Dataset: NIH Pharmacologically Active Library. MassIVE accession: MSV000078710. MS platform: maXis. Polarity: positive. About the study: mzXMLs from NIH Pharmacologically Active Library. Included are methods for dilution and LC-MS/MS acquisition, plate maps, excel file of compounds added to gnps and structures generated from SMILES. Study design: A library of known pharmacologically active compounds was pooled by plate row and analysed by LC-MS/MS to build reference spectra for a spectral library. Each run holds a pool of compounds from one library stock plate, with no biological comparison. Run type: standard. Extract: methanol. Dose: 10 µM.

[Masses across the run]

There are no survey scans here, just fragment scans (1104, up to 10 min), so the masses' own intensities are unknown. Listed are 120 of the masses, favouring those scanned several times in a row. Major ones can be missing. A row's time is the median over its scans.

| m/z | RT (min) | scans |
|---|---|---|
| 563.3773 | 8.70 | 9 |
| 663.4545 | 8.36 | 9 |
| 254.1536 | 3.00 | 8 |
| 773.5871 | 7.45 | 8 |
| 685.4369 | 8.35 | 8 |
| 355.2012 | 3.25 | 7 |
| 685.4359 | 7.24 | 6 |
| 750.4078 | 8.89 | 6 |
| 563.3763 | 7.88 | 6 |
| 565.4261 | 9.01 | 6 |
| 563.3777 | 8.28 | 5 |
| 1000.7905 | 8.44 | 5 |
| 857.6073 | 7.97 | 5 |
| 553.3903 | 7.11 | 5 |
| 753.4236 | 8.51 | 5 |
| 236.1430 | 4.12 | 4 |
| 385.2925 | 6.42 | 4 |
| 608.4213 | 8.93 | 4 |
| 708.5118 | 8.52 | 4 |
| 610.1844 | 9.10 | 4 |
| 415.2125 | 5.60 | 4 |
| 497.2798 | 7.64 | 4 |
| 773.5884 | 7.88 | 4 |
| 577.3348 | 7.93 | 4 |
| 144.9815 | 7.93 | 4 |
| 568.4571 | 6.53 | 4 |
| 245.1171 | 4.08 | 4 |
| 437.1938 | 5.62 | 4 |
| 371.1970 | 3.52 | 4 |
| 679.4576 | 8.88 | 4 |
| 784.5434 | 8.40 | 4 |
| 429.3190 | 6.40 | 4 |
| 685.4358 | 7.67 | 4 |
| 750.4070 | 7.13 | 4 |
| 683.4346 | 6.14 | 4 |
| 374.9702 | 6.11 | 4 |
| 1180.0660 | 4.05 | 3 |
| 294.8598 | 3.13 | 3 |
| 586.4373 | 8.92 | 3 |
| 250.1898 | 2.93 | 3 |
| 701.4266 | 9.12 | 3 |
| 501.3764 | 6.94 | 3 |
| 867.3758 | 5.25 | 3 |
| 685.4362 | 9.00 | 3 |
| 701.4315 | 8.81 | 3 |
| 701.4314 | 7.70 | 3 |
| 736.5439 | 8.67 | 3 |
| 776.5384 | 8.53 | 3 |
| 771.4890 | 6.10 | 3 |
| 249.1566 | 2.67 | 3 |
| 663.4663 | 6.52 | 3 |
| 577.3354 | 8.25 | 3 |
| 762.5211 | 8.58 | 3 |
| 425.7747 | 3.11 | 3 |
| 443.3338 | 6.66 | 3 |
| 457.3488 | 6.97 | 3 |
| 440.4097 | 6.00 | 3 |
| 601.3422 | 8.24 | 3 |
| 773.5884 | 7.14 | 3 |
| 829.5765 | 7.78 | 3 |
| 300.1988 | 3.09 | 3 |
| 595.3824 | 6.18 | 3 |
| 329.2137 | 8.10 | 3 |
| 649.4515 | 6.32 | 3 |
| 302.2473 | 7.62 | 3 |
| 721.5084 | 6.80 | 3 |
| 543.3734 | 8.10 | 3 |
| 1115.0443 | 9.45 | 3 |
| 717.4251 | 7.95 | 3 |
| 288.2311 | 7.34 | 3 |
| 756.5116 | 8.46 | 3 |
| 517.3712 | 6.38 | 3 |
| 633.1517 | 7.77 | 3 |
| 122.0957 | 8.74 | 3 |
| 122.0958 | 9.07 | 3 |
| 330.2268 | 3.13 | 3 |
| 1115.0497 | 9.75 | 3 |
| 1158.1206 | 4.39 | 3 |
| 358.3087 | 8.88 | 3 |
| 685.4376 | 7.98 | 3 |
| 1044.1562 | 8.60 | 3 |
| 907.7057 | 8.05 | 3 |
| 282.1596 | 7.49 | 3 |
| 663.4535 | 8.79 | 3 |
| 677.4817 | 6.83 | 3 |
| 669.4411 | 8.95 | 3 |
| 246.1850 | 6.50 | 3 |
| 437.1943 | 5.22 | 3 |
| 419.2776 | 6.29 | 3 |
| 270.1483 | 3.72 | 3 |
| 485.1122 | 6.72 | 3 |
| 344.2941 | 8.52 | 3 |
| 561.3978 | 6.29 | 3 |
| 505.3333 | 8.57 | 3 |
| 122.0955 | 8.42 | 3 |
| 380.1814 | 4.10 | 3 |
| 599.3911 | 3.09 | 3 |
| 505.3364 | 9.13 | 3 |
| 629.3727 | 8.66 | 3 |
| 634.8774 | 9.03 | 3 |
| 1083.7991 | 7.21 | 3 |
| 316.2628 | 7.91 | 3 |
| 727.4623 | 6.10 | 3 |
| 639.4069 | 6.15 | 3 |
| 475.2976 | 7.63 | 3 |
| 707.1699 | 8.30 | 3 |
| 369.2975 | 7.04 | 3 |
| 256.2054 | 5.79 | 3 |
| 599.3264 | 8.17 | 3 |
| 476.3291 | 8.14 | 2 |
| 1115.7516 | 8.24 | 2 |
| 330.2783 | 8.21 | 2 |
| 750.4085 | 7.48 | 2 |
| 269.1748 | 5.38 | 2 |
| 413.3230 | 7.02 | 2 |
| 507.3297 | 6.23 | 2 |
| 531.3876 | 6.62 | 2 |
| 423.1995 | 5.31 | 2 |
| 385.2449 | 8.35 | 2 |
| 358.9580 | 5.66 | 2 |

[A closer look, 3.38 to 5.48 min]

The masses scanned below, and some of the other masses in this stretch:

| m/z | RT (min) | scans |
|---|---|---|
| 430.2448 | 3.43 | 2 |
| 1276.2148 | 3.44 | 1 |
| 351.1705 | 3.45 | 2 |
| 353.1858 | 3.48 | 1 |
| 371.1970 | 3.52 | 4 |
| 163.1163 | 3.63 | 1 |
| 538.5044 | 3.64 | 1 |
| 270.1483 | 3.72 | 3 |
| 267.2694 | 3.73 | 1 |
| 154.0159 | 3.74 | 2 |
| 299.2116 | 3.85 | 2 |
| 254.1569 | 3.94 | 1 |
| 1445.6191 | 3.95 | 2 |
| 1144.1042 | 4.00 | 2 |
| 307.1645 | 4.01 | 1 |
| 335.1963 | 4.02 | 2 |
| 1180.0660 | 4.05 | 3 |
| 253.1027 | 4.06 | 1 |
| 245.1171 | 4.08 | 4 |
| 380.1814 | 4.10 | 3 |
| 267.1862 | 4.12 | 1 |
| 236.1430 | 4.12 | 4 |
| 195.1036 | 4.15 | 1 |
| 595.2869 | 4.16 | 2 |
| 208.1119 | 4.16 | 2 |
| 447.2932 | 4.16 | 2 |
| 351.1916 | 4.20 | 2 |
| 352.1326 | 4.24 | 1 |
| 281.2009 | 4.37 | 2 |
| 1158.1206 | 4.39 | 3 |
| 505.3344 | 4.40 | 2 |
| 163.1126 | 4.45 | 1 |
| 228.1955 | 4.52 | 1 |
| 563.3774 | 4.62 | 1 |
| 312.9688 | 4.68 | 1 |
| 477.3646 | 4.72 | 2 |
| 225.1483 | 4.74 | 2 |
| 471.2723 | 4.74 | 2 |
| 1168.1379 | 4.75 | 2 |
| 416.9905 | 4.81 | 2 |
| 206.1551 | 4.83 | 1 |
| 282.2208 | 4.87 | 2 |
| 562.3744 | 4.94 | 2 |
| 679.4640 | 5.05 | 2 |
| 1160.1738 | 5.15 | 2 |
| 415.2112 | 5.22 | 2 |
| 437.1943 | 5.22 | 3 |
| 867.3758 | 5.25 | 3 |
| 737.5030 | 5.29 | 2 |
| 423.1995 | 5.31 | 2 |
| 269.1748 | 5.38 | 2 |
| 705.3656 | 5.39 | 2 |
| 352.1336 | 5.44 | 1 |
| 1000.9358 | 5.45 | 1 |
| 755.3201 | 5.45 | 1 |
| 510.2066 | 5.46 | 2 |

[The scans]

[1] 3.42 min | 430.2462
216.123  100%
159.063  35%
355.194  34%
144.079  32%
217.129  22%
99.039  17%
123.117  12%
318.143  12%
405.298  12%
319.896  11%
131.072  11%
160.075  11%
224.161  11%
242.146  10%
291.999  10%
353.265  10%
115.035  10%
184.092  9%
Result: Likely COC(=O)CCC(=O)OCCN1C(C)(C)CC(OC(=O)CCC(=O)OC)CC1(C)C (C21H35NO8, [M+H]+). A better scan would help confirm this.
Structure candidates for C21H35NO8 [M+H]+, most likely first:
COC(=O)CCC(=O)OCCN1C(C)(C)CC(OC(=O)CCC(=O)OC)CC1(C)C, p=0.73
other, p=0.27
Peaks:
216.123 C10H18NO4+
160.075 C10H10NO+
159.063 C7H11O4+ (piece *CCOC(=O)CCC(=O)OC)
144.079 C10H10N+
123.117 C9H15+

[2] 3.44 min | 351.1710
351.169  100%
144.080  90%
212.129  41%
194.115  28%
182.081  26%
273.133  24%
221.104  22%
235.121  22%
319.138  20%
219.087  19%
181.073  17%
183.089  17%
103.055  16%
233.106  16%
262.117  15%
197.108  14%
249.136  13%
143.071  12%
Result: Likely O=C(O)C1=CCCN(CCON=C(c2ccccc2)c2ccccc2)C1 (C21H22N2O3, [M+H]+). A better scan would help confirm this.
Structure candidates for C21H22N2O3 [M+H]+, most likely first:
O=C(O)C1=CCCN(CCON=C(c2ccccc2)c2ccccc2)C1, p=0.89
other, p=0.11
Peaks:
351.169 C21H23N2O3+ (precursor)
249.136 C17H17N2+ (C4H6O3 lost)
235.121 C16H15N2+ (C5H8O3 lost)
233.106 C16H13N2+ (C5H10O3 lost)
212.129 C11H18NO3+ (C10H5N lost)
197.108 C13H13N2+ (C8H10O3 lost)
183.089 C12H11N2+ (C9H12O3 lost)
182.081 C9H12NO3+ (C12H11N lost)
144.080 C10H10N+
143.071 C7H11O3+
103.055 C8H7+

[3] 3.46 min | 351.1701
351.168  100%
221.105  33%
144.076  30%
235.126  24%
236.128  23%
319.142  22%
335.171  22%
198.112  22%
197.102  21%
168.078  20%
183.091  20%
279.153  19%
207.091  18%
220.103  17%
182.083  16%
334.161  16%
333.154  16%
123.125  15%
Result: Best ion formula, uncertain: C21H23N2O3+. A better scan would help confirm this.

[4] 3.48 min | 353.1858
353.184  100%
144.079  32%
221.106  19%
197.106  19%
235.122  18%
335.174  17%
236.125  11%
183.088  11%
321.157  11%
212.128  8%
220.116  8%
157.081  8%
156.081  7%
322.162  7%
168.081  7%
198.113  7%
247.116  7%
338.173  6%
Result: Best ion formula, uncertain: C21H25N2O3+.
Structure candidates for C21H24N2O3 [M+H]+, most likely first:
3,4-Dehydro-beta-yohimbine, COC(=O)C1C(O)CCC2CN3CCC4=c5ccccc5=NC4=C3CC21, p=0.14
CC=C(CO)C1CC2c3[nH]c4ccccc4c3CCN2C=C1C(=O)OC, p=0.13
C=CC(CO)C1CC2c3[nH]c4ccccc4c3CCN2C=C1C(=O)OC, p=0.06
other, p=0.67
Peaks:
353.184 C21H25N2O3+ (precursor)
335.174 C21H23N2O2+ (H2O lost)
321.157 C20H21N2O2+ (CH4O lost)
236.125 C13H18NO3+ (C8H7N lost)
235.122 C16H15N2+ (C5H10O3 lost)
221.106 C15H13N2+ (C6H12O3 lost)
212.128 C11H18NO3+ (C10H7N lost)
198.113 C10H16NO3+ (C11H9N lost)
197.106 C13H13N2+ (C8H12O3 lost)
168.081 C12H10N+ (C9H15NO3 lost)
156.081 C11H10N+ (C10H15NO3 lost)
144.079 C10H10N+

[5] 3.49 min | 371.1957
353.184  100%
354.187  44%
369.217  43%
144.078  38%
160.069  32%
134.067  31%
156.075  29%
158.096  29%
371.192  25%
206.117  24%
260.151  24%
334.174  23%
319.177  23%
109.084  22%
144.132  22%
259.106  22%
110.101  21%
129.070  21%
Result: Best ion formula, uncertain: C21H27N2O4+. A better scan would help confirm this.

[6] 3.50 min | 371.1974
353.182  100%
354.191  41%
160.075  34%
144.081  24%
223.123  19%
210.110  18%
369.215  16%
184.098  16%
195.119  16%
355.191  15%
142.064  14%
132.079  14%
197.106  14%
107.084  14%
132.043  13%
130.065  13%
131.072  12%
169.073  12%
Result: Best ion formula, uncertain: C21H27N2O4+.
Peaks:
353.182 C21H25N2O3+ (H2O lost)
223.123 C15H15N2+ (C6H12O4 lost)
210.110 C11H16NO3+ (C10H11NO lost)
197.106 C13H13N2+ (C8H14O4 lost)
184.098 C9H14NO3+ (C12H13NO lost)
160.075 C10H10NO+
144.081 C10H10N+
142.064 C10H8N+
132.079 C9H10N+
132.043 C8H6NO+
130.065 C9H8N+
107.084 C8H11+

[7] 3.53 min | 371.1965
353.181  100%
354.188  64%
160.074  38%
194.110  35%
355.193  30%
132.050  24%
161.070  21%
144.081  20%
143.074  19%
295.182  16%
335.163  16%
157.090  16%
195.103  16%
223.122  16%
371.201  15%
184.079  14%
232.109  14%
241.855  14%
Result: Best ion formula, uncertain: C21H27N2O4+. A better scan would help confirm this.
Peaks:
353.181 C21H25N2O3+ (H2O lost)
295.182 C19H23N2O+ (C2H4O3 lost)
223.122 C15H15N2+ (C6H12O4 lost)
161.070 C9H9N2O+
160.074 C10H10NO+
144.081 C10H10N+

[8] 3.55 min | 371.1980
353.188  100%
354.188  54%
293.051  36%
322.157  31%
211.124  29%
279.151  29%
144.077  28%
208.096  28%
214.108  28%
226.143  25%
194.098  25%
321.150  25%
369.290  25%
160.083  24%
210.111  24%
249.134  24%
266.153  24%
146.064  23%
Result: Best ion formula, uncertain: C21H27N2O4+. A better scan would help confirm this.
Peaks:
353.188 C21H25N2O3+ (H2O lost)
279.151 C18H19N2O+ (C3H8O3 lost)
266.153 C18H20NO+ (C3H7NO3 lost)
226.143 C12H20NO3+ (C9H7NO lost)
214.108 C10H16NO4+ (C11H11N lost)
211.124 C14H15N2+ (C7H12O4 lost)
210.111 C11H16NO3+ (C10H11NO lost)
208.096 C11H14NO3+ (C10H13NO lost)
194.098 C14H12N+ (C7H15NO4 lost)

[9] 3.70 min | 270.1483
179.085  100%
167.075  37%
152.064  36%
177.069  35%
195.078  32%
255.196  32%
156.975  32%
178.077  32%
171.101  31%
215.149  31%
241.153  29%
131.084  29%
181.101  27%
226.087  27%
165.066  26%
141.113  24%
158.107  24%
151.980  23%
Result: C17H20NO2+; most likely C17H19NO2 as [M+H]+. No structure assigned. Much of the strong signal is not assigned to this ion.

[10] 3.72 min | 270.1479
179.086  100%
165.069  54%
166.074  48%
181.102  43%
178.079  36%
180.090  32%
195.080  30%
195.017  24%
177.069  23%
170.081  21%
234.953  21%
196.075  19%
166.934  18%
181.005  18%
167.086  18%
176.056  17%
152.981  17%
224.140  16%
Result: C17H20NO2+; most likely C17H19NO2 as [M+H]+. No structure assigned. Much of the strong signal is not assigned to this ion.

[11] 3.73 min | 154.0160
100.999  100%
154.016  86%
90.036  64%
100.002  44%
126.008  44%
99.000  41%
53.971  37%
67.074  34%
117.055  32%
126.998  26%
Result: Best ion formula, uncertain: C6H5ClN3+. Much of the strong signal is not assigned to this ion.

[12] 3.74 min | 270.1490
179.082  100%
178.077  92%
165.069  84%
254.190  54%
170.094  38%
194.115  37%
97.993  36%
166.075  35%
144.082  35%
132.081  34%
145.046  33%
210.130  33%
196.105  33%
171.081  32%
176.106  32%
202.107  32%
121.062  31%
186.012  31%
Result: C17H20NO2+; most likely C17H19NO2 as [M+H]+. No structure assigned. Much of the strong signal is not assigned to this ion.

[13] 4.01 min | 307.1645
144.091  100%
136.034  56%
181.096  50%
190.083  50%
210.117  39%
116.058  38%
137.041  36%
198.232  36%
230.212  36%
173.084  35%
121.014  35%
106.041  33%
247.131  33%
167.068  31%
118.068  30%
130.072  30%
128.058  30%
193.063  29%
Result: Best ion formula, uncertain: C16H23N2O4+. Much of the strong signal is not assigned to this ion.

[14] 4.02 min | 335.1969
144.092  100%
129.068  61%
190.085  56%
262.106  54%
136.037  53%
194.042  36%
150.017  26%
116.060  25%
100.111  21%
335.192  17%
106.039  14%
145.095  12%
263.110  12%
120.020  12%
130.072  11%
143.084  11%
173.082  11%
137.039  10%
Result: Tentatively Nitrocaramiphen, CCN(CC)CCOC(=O)C1(c2ccc([N+](=O)[O-])cc2)CCCC1 (C18H26N2O4, [M+H]+).
Structure candidates for C18H26N2O4 [M+H]+, most likely first:
Nitrocaramiphen, CCN(CC)CCOC(=O)C1(c2ccc([N+](=O)[O-])cc2)CCCC1, p=0.59
other, p=0.41
Peaks:
335.192 C18H27N2O4+ (precursor)
262.106 C14H16NO4+ (C4H11N lost)
194.042 C9H8NO4+ (C9H19N lost)
190.085 C11H12NO2+ (C7H15NO2 lost)
173.082 C8H13O4+ (C10H14N2 lost)
150.017 C7H4NO3+ (C11H23NO lost)
143.084 C11H11+ (C7H16N2O4 lost)
136.037 C7H6NO2+ (C11H21NO2 lost)
129.068 C10H9+
100.111 C6H14N+

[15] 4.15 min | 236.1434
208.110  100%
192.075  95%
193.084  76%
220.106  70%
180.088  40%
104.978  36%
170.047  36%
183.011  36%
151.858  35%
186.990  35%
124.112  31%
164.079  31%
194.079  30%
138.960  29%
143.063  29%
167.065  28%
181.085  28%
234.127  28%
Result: Best ion formula, uncertain: C17H18N+. Much of the strong signal is not assigned to this ion.

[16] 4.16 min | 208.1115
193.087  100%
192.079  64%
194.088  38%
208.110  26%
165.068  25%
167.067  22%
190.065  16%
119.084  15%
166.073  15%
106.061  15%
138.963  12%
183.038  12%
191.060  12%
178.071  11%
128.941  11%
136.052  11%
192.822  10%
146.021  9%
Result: Best ion formula, uncertain: C15H14N+. May be an in-source fragment.
Peaks:
208.110 C15H14N+ (precursor)
192.079 C14H10N+ (CH4 lost)
165.068 C13H9+ (C2H5N lost)
119.084 C9H11+ (C6H3N lost)

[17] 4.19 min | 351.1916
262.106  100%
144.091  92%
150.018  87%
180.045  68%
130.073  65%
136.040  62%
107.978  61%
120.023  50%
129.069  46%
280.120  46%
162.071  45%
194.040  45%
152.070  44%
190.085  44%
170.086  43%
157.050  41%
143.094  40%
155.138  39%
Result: C18H27N2O5+; most likely C18H26N2O5 as [M+H]+. No structure assigned.

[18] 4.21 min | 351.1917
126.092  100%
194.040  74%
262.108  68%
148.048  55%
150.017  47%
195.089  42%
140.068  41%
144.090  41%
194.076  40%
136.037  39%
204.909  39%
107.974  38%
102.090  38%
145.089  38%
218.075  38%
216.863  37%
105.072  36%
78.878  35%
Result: C18H27N2O5+; most likely C18H26N2O5 as [M+H]+. No structure assigned. A better scan would help confirm this.
Peaks:
262.108 C14H16NO4+ (C4H11NO lost)
150.017 C7H4NO3+
126.092 C7H12NO+
102.090 C5H12NO+

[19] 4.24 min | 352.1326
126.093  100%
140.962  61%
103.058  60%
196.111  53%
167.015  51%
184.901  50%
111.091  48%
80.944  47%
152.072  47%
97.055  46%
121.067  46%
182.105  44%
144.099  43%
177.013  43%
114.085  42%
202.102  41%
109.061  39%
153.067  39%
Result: Best ion formula, uncertain: C16H22N3O4S+.
Structure candidates for C16H21N3O4S [M+H]+, most likely first:
CCC1=C(C)CN(C(=O)NCCc2ccc(S(N)(=O)=O)cc2)C1=O, p=0.44
CCC1=C(C)CN(C(=O)NCCc2ccccc2S(N)(=O)=O)C1=O, p=0.08
other, p=0.48
Peaks:
167.015 C8H7O2S+ (C8H15N3O2 lost)
152.072 C8H10NO2+
126.093 C7H12NO+
111.091 C6H11N2+
109.061 C2H9N2O3+
103.058 C5H11S+

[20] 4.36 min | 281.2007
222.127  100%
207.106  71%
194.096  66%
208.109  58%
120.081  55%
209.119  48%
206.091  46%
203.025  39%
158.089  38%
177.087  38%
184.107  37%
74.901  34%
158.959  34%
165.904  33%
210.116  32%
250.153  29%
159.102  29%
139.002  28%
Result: C19H25N2+; most likely C19H24N2 as [M+H]+. No structure assigned. Much of the strong signal is not assigned to this ion.

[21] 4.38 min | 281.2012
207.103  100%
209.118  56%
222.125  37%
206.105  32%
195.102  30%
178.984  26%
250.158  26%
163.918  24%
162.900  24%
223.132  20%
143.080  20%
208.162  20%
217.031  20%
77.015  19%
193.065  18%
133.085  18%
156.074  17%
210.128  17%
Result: C19H25N2+; most likely C19H24N2 as [M+H]+. No structure assigned. Much of the strong signal is not assigned to this ion.

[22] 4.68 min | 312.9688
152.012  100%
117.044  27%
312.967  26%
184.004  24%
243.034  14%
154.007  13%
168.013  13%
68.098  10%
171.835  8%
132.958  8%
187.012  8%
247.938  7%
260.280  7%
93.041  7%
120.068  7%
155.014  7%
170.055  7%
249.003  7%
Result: Best ion formula, uncertain: C13H8Cl3N2O+.
Peaks:
312.967 C13H8Cl3N2O+ (precursor)
117.044 C7H5N2+ (C6H3Cl3O lost)

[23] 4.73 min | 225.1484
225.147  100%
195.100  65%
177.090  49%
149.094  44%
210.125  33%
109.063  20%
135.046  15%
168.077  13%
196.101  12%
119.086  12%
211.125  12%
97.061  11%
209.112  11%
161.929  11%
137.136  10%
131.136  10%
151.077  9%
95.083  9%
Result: Best ion formula, uncertain: C13H21O3+. A better scan would help confirm this.
Peaks:
225.147 C13H21O3+ (precursor)
195.100 C11H15O3+ (C2H6 lost)
177.090 C11H13O2+
151.077 C9H11O2+ (C4H10O lost)
119.086 C9H11+ (C4H10O3 lost)
109.063 C7H9O+ (C6H12O2 lost)

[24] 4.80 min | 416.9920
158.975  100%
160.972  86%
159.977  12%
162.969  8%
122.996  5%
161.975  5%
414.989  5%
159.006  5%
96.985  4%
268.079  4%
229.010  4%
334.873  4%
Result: Likely inorganic or metal-containing ion.

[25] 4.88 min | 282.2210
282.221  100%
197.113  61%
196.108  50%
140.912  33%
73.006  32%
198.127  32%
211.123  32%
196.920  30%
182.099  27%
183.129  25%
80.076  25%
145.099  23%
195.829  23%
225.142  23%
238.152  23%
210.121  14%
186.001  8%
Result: Best ion formula, uncertain: C20H28N+. A better scan would help confirm this. Much of the strong signal is not assigned to this ion.

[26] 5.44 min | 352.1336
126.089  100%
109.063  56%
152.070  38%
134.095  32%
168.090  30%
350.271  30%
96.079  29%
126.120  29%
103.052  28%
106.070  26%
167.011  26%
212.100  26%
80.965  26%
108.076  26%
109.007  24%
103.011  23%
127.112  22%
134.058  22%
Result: C16H22N3O4S+; most likely C16H21N3O4S as [M+H]+. No structure assigned.
Structure candidates for C16H21N3O4S [M+H]+, most likely first:
CCC1=C(C)CN(C(=O)NCCc2ccc(S(N)(=O)=O)cc2)C1=O, p=0.48
CCC1=C(C)CN(C(=O)NCCc2ccccc2S(N)(=O)=O)C1=O, p=0.06
CCC1=C(C)CN(C(=O)NCCc2cccc(S(N)(=O)=O)c2)C1=O, p=0.03
other, p=0.43
Peaks:
212.100 C9H14N3O3+ (C7H8OS lost)
152.070 C8H10NO2+
134.095 C9H12N+
134.058 C8H8NO+
127.112 C8H15O+
126.089 C7H12NO+
106.070 C4H12NS+
103.052 C8H7+
96.079 C6H10N+
80.965 HO3S+

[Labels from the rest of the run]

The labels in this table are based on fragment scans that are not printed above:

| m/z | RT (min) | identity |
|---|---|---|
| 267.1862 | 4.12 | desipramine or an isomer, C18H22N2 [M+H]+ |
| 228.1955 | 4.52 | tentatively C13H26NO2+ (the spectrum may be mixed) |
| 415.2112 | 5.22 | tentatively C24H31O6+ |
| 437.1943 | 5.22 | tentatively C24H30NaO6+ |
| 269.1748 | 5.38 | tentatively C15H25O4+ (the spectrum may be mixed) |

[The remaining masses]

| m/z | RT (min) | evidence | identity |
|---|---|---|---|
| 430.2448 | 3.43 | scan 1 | likely COC(=O)CCC(=O)OCCN1C(C)(C)CC(OC(=O)CCC(=O)OC)CC1(C)C, C21H35NO8 [M+H]+, usually a lab contaminant |
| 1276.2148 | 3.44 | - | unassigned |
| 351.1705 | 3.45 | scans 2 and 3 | likely O=C(O)C1=CCCN(CCON=C(c2ccccc2)c2ccccc2)C1, C21H22N2O3 [M+H]+ |
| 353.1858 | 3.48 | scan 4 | tentatively C21H25N2O3+ |
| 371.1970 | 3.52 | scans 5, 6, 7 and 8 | tentatively C21H27N2O4+ |
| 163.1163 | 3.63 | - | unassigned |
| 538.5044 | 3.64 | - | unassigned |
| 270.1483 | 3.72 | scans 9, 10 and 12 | probably C17H19NO2 [M+H]+ (the spectrum may be mixed) |
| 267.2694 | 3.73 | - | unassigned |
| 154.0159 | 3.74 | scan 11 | tentatively C6H5ClN3+ (the spectrum may be mixed) |
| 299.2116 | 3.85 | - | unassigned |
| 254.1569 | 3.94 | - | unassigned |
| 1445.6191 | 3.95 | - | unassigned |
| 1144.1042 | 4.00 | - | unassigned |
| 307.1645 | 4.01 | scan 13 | tentatively C16H23N2O4+ (the spectrum may be mixed) |
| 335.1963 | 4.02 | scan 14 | tentatively Nitrocaramiphen, C18H26N2O4 [M+H]+ |
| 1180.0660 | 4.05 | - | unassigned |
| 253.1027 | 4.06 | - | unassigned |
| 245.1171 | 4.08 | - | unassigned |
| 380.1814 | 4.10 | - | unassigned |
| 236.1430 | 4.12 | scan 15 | tentatively C17H18N+ (the spectrum may be mixed) |
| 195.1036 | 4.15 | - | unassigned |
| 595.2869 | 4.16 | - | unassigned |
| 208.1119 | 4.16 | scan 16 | tentatively C15H14N+ |
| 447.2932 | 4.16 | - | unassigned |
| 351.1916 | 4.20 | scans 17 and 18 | probably C18H26N2O5 [M+H]+ |
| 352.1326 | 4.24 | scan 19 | tentatively C16H22N3O4S+ |
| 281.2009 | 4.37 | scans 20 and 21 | probably C19H24N2 [M+H]+ (the spectrum may be mixed) |
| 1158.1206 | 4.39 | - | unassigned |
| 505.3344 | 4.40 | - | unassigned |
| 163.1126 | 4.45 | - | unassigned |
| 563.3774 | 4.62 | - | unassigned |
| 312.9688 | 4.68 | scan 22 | tentatively C13H8Cl3N2O+ |
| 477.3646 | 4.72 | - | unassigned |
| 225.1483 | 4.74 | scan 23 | tentatively C13H21O3+ |
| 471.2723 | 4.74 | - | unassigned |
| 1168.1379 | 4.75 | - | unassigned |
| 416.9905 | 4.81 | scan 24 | probably an inorganic or metal-containing ion |
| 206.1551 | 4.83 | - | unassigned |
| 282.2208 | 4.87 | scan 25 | tentatively C20H28N+ (the spectrum may be mixed) |
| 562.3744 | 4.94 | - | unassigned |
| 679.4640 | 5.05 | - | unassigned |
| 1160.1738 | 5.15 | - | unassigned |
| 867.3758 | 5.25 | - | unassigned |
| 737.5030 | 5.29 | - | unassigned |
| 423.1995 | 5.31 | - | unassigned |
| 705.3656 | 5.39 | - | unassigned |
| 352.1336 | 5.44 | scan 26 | probably C16H21N3O4S [M+H]+ |
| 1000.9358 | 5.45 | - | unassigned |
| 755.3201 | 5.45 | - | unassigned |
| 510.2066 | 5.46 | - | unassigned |